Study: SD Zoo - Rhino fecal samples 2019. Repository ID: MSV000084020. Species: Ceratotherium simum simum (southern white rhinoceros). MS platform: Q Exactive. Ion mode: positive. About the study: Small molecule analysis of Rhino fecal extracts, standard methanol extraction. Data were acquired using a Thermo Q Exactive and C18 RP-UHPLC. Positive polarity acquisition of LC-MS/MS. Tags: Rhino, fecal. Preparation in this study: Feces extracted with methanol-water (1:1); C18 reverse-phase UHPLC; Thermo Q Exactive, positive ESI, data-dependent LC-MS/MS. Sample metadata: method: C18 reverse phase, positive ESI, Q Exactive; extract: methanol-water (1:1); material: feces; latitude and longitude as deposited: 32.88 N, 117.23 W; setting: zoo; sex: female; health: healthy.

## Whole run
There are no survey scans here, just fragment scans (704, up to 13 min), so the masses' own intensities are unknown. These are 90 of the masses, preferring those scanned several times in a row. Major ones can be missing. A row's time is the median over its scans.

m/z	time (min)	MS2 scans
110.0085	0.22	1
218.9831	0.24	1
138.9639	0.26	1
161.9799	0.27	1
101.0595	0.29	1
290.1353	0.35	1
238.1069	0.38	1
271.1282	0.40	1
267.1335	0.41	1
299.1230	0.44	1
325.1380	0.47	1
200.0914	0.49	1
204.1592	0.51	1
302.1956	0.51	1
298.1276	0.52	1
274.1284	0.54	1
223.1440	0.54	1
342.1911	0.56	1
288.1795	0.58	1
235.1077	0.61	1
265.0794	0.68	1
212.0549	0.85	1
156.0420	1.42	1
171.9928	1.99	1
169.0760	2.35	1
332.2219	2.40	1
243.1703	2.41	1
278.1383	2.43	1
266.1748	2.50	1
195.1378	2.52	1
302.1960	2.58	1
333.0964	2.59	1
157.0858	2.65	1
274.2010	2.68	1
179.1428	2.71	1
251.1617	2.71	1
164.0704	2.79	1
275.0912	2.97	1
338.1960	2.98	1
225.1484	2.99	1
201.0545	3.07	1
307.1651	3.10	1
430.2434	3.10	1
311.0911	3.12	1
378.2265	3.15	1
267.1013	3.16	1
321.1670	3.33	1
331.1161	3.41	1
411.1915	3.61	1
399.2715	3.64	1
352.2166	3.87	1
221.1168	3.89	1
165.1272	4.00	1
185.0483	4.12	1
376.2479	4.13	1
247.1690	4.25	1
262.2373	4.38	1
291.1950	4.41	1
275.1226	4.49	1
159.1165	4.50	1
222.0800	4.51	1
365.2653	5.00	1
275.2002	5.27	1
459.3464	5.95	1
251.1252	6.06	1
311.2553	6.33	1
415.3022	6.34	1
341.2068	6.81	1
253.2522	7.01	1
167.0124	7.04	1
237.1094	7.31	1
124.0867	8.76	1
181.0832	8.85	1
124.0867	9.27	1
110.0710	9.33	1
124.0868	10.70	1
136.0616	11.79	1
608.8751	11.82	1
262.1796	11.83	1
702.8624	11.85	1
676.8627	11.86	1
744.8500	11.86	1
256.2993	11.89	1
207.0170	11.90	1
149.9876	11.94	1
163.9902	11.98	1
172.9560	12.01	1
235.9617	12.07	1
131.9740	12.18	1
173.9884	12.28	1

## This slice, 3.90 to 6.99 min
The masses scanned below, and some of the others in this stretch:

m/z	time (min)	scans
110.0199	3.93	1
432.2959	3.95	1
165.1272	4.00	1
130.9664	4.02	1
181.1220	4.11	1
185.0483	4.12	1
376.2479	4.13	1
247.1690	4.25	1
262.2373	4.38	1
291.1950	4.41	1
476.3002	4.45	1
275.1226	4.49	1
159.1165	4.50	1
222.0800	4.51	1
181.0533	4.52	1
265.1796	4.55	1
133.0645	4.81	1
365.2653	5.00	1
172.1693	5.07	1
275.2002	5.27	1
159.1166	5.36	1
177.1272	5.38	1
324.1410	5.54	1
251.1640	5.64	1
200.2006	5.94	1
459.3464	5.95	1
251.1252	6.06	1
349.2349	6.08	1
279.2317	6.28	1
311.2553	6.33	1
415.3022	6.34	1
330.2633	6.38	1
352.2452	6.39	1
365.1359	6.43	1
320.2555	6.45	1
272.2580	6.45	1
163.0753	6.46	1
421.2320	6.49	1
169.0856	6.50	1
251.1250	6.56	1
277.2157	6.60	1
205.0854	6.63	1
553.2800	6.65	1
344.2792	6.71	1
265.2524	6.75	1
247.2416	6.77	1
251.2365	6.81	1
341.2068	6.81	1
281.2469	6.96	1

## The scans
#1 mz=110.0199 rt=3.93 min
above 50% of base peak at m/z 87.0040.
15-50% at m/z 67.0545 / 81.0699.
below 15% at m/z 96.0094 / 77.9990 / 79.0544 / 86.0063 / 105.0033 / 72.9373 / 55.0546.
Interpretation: Unknown.

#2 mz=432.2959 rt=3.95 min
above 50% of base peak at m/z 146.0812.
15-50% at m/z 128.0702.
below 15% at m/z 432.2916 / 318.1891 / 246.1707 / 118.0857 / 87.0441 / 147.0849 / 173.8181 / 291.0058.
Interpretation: Tentative composition C22H42NO7+. A better scan would help confirm this.
Peak formulas, by exact mass:
- 87.0441 = C4H7O2+
- 118.0857 = C5H12NO2+
- 128.0702 = C6H10NO2+
- 146.0812 = C6H12NO3+
- 246.1707 = C12H24NO4+ (loss of C10H18O3)
- 432.2916 = C22H42NO7+ (precursor)

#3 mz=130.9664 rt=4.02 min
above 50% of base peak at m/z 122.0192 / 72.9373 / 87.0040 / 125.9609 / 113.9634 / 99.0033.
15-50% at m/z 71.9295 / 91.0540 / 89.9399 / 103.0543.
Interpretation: Likely iron adduct ion: FeC2H5NO2+.

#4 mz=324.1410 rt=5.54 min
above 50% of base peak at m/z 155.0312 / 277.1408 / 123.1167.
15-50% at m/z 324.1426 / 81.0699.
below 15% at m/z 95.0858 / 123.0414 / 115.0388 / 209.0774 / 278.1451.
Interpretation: Likely formula C14H23NO6 ([M+Na]+, ion C14H23NNaO6+). Class: Fatty Acyls.
Peak formulas, by exact mass:
- 81.0699 = C6H9+
- 95.0858 = C7H11+
- 115.0388 = C5H7O3+
- 123.0414 = C5H8NaO2+
- 123.1167 = C9H15+
- 155.0312 = C5H8NaO4+ (loss of C9H15NO2)
- 209.0774 = C9H14NaO4+ (loss of C5H9NO2)
- 324.1426 = C14H23NNaO6+ (precursor)

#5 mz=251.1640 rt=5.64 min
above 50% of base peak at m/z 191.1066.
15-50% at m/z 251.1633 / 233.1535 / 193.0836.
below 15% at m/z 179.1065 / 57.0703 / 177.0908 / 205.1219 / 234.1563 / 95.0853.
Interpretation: Likely formula C15H22O3 ([M+H]+, ion C15H23O3+).
Peak formulas, by exact mass:
- 57.0703 = C4H9+ (loss of C11H14O3)
- 95.0853 = C7H11+ (loss of C8H12O3)
- 177.0908 = C11H13O2+ (loss of C4H10O)
- 179.1065 = C11H15O2+ (loss of C4H8O)
- 191.1066 = C12H15O2+ (loss of C3H8O)
- 205.1219 = C13H17O2+ (loss of C2H6O)
- 233.1535 = C15H21O2+ (loss of H2O)
- 251.1633 = C15H23O3+ (precursor)

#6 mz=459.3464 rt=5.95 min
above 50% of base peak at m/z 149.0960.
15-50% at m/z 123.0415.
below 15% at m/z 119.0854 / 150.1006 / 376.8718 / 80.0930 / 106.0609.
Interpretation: Tentative composition C29H47O4+.
Peak formulas, by exact mass:
- 119.0854 = C9H11+
- 149.0960 = C10H13O+

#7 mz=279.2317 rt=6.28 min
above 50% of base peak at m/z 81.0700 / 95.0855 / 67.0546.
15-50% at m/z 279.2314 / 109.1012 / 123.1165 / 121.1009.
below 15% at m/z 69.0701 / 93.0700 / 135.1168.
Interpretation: Ion formula C18H31O2+; adduct and structure open. Class: Fatty Acyls.
Peak formulas, by exact mass:
- 67.0546 = C5H7+
- 69.0701 = C5H9+
- 81.0700 = C6H9+ (loss of C12H22O2)
- 93.0700 = C7H9+ (loss of C11H22O2)
- 95.0855 = C7H11+ (loss of C11H20O2)
- 109.1012 = C8H13+ (loss of C10H18O2)
- 121.1009 = C9H13+ (loss of C9H18O2)
- 123.1165 = C9H15+ (loss of C9H16O2)
- 135.1168 = C10H15+ (loss of C8H16O2)
- 279.2314 = C18H31O2+ (precursor)

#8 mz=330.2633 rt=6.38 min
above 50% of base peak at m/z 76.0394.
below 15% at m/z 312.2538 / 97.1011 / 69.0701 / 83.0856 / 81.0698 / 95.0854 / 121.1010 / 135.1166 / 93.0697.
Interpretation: [M+H]+ of 3-hydroxyhexadecanoyl glycine (C18H35NO4); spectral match. CCCCCCCCCCCCCC(O)CC(=O)NCC(=O)O The spectrum does not place double bonds or branches. Belongs to Organic acids and derivatives / Carboxylic acids and derivatives.
Peak formulas, by exact mass:
- 69.0701 = C5H9+
- 76.0394 = C2H6NO2+
- 81.0698 = C6H9+
- 83.0856 = C6H11+
- 93.0697 = C7H9+
- 95.0854 = C7H11+
- 97.1011 = C7H13+
- 121.1010 = C9H13+
- 135.1166 = C10H15+
- 312.2538 = C18H34NO3+ (loss of H2O)

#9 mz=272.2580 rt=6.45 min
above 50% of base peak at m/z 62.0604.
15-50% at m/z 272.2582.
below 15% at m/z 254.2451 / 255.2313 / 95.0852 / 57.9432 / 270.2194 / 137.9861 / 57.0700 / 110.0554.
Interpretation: Fragments are those of a N-acylethanolamine. Mass fits NAE 14:0, C16H33NO2, as [M+H]+.
Peak formulas, by exact mass:
- 57.0700 = C4H9+
- 62.0604 = C2H8NO+
- 95.0852 = C7H11+
- 255.2313 = C16H31O2+ (loss of NH3)
- 272.2582 = C16H34NO2+ (precursor)

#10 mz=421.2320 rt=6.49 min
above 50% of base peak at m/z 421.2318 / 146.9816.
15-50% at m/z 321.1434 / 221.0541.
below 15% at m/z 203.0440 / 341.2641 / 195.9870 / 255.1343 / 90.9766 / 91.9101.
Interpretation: Likely formula C18H39O7P ([M+Na]+, ion C18H39NaO7P+). Class: Organic phosphoric acids and derivatives.
Candidates for C18H39O7P [M+Na]+, with the chance of each:
- Tri(butoxyethyl)phosphate, CCCCOCCOP(=O)(OCCOCCCC)OCCOCCCC 0.17
- none of these 0.83
Peak formulas, by exact mass:
- 146.9816 = C2H5NaO4P+
- 203.0440 = C6H13NaO4P+
- 221.0541 = C6H15NaO5P+
- 321.1434 = C12H27NaO6P+ (loss of C6H12O)
- 421.2318 = C18H39NaO7P+ (precursor)

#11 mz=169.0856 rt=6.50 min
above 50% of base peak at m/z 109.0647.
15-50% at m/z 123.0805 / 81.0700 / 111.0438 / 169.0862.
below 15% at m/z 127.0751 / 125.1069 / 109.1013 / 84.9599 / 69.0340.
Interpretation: Likely formula C9H12O3 ([M+H]+, ion C9H13O3+).
Candidates for C9H12O3 [M+H]+, with the chance of each:
- 3-methyl-2-(3-oxobutyl)-2H-furan-5-one, CC(=O)CCC1OC(=O)C=C1C 0.40
- 3,5-dimethyl-5-(2-oxopropyl)furan-2-one, CC(=O)CC1(C)C=C(C)C(=O)O1 0.10
- CC(=O)CCC1=C(C)COC1=O (in silico) 0.05
- none of these 0.45
Peak formulas, by exact mass:
- 69.0340 = C4H5O+ (loss of C5H8O2)
- 81.0700 = C6H9+ (loss of C3H4O3)
- 109.0647 = C7H9O+ (loss of C2H4O2)
- 111.0438 = C6H7O2+ (loss of C3H6O)
- 123.0805 = C8H11O+ (loss of CH2O2)
- 127.0751 = C7H11O2+ (loss of C2H2O)
- 169.0862 = C9H13O3+ (precursor)

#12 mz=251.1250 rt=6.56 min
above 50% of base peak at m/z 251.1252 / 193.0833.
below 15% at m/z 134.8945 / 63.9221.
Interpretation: Ion formula C12H20NaO4+; adduct and structure open.
Peak formulas, by exact mass:
- 193.0833 = C9H14NaO3+ (loss of C3H6O)
- 251.1252 = C12H20NaO4+ (precursor)

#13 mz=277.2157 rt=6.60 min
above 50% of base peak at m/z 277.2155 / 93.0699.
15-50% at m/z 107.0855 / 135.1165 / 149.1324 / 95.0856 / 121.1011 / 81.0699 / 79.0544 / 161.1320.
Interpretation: Ion formula C18H29O2+; adduct and structure open.
Peak formulas, by exact mass:
- 79.0544 = C6H7+ (loss of C12H22O2)
- 81.0699 = C6H9+ (loss of C12H20O2)
- 93.0699 = C7H9+ (loss of C11H20O2)
- 95.0856 = C7H11+ (loss of C11H18O2)
- 107.0855 = C8H11+ (loss of C10H18O2)
- 121.1011 = C9H13+ (loss of C9H16O2)
- 135.1165 = C10H15+ (loss of C8H14O2)
- 149.1324 = C11H17+ (loss of C7H12O2)
- 161.1320 = C12H17+ (loss of C6H12O2)
- 277.2155 = C18H29O2+ (precursor)

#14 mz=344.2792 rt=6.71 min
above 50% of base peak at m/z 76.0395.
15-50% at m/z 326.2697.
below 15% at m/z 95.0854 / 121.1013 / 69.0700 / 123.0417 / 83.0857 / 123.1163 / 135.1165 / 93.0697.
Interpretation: Ion formula C19H38NO4+; adduct and structure open. Class: Carboxylic acids and derivatives.
Peak formulas, by exact mass:
- 69.0700 = C5H9+
- 76.0395 = C2H6NO2+
- 83.0857 = C6H11+
- 93.0697 = C7H9+
- 95.0854 = C7H11+
- 121.1013 = C9H13+
- 123.1163 = C9H15+
- 135.1165 = C10H15+

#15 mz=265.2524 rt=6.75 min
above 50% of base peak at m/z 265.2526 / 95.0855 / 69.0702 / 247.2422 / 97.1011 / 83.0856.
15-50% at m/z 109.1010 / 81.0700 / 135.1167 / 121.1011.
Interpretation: C18H34O2, seen as [M+H-H2O]+: FA 18:1. Double-bond position and branching are not determined. Class: fatty acid.
Peak formulas, by exact mass:
- 69.0702 = C5H9+ (loss of C13H24O)
- 81.0700 = C6H9+ (loss of C12H24O)
- 83.0856 = C6H11+ (loss of C12H22O)
- 95.0855 = C7H11+ (loss of C11H22O)
- 97.1011 = C7H13+ (loss of C11H20O)
- 109.1010 = C8H13+ (loss of C10H20O)
- 121.1011 = C9H13+ (loss of C9H20O)
- 135.1167 = C10H15+ (loss of C8H18O)
- 247.2422 = C18H31+ (loss of H2O)
- 265.2526 = C18H33O+ (precursor)

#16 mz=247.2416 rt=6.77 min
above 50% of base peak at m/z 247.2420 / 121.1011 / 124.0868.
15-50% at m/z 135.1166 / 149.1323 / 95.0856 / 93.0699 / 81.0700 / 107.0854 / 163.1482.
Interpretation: Comes out with scan 15, and together they fit one molecule, C18H34O2, as [M+H-H2O]+ there and [M+H-2H2O]+ here. So this ion is probably C18H31+.
Peak formulas, by exact mass:
- 81.0700 = C6H9+ (loss of C12H22)
- 93.0699 = C7H9+ (loss of C11H22)
- 95.0856 = C7H11+ (loss of C11H20)
- 107.0854 = C8H11+ (loss of C10H20)
- 121.1011 = C9H13+ (loss of C9H18)
- 135.1166 = C10H15+ (loss of C8H16)
- 149.1323 = C11H17+ (loss of C7H14)
- 163.1482 = C12H19+ (loss of C6H12)
- 247.2420 = C18H31+ (precursor)

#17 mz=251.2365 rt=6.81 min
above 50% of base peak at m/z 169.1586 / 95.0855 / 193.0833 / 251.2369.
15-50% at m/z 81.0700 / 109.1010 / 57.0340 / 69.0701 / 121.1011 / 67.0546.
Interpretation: Likely formula C17H30O ([M+H]+, ion C17H31O+). Class: Organooxygen compounds.
Candidates for C17H30O [M+H]+, with the chance of each:
- CCCCCCCCC(=O)C=CC1CCCCC1 (in silico) 0.11
- none of these 0.89
Peak formulas, by exact mass:
- 57.0340 = C3H5O+ (loss of C14H26)
- 67.0546 = C5H7+ (loss of C12H24O)
- 69.0701 = C5H9+ (loss of C12H22O)
- 81.0700 = C6H9+ (loss of C11H22O)
- 95.0855 = C7H11+ (loss of C10H20O)
- 109.1010 = C8H13+ (loss of C9H18O)
- 121.1011 = C9H13+ (loss of C8H18O)
- 169.1586 = C11H21O+ (loss of C6H10)
- 251.2369 = C17H31O+ (precursor)

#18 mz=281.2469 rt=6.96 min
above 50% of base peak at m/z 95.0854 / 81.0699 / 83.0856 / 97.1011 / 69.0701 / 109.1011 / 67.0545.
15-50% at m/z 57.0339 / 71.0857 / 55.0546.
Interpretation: Ion formula C18H33O2+; adduct and structure open. Class: Fatty Acyls.
Peak formulas, by exact mass:
- 55.0546 = C4H7+
- 57.0339 = C3H5O+
- 67.0545 = C5H7+
- 69.0701 = C5H9+
- 71.0857 = C5H11+
- 81.0699 = C6H9+
- 83.0856 = C6H11+ (loss of C12H22O2)
- 95.0854 = C7H11+ (loss of C11H22O2)
- 97.1011 = C7H13+ (loss of C11H20O2)
- 109.1011 = C8H13+ (loss of C10H20O2)

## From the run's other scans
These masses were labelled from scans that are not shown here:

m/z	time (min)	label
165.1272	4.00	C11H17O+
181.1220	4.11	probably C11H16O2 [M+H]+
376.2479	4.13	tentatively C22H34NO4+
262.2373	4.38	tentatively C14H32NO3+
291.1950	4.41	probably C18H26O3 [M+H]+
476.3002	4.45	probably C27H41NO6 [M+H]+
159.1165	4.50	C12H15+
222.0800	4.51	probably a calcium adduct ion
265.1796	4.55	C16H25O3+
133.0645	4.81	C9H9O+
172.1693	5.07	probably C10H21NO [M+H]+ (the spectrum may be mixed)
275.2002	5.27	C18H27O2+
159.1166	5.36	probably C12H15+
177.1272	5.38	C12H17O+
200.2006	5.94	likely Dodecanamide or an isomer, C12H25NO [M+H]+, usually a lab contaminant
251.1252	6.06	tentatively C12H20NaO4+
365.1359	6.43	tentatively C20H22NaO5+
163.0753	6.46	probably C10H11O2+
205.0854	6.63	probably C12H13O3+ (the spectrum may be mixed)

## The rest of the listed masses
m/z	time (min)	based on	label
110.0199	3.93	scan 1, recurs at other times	unknown (perhaps background, or a peak's tail)
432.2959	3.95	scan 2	tentatively C22H42NO7+
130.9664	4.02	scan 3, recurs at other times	probably an iron adduct ion (perhaps background, or a peak's tail)
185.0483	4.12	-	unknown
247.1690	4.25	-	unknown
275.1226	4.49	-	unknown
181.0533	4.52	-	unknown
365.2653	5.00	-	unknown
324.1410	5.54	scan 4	probably C14H23NO6 [M+Na]+
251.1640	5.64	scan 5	probably C15H22O3 [M+H]+
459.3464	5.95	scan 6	tentatively C29H47O4+
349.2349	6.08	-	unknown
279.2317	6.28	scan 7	C18H31O2+
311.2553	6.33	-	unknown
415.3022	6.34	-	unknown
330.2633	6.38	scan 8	putatively 3-hydroxyhexadecanoyl glycine or an isomer, C18H35NO4 [M+H]+
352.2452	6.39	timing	probably [M+Na]+ of the molecule that gives 330.2633 (putatively 3-hydroxyhexadecanoyl glycine or an isomer)
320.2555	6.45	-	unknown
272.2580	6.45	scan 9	NAE 14:0, C16H33NO2 [M+H]+
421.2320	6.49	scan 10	probably C18H39O7P [M+Na]+
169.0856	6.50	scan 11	probably C9H12O3 [M+H]+
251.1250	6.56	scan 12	C12H20NaO4+
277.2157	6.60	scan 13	C18H29O2+
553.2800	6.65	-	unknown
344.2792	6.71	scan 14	C19H38NO4+
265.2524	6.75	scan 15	putatively FA 18:1, C18H34O2 [M+H-H2O]+
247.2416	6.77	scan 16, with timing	probably [M+H-2H2O]+ of the molecule that gives 265.2524 (putatively FA 18:1)
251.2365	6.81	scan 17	probably C17H30O [M+H]+
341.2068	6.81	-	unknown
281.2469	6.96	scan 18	C18H33O2+

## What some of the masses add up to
- At 6.38 min, 2 masses probably come from one molecule, putatively 3-hydroxyhexadecanoyl glycine or an isomer (C18H35NO4): 330.2633 [M+H]+ and 352.2452 [M+Na]+.
- At 6.75 min, 2 masses probably come from one molecule, putatively FA 18:1 (C18H34O2): 265.2524 [M+H-H2O]+ and 247.2416 [M+H-2H2O]+.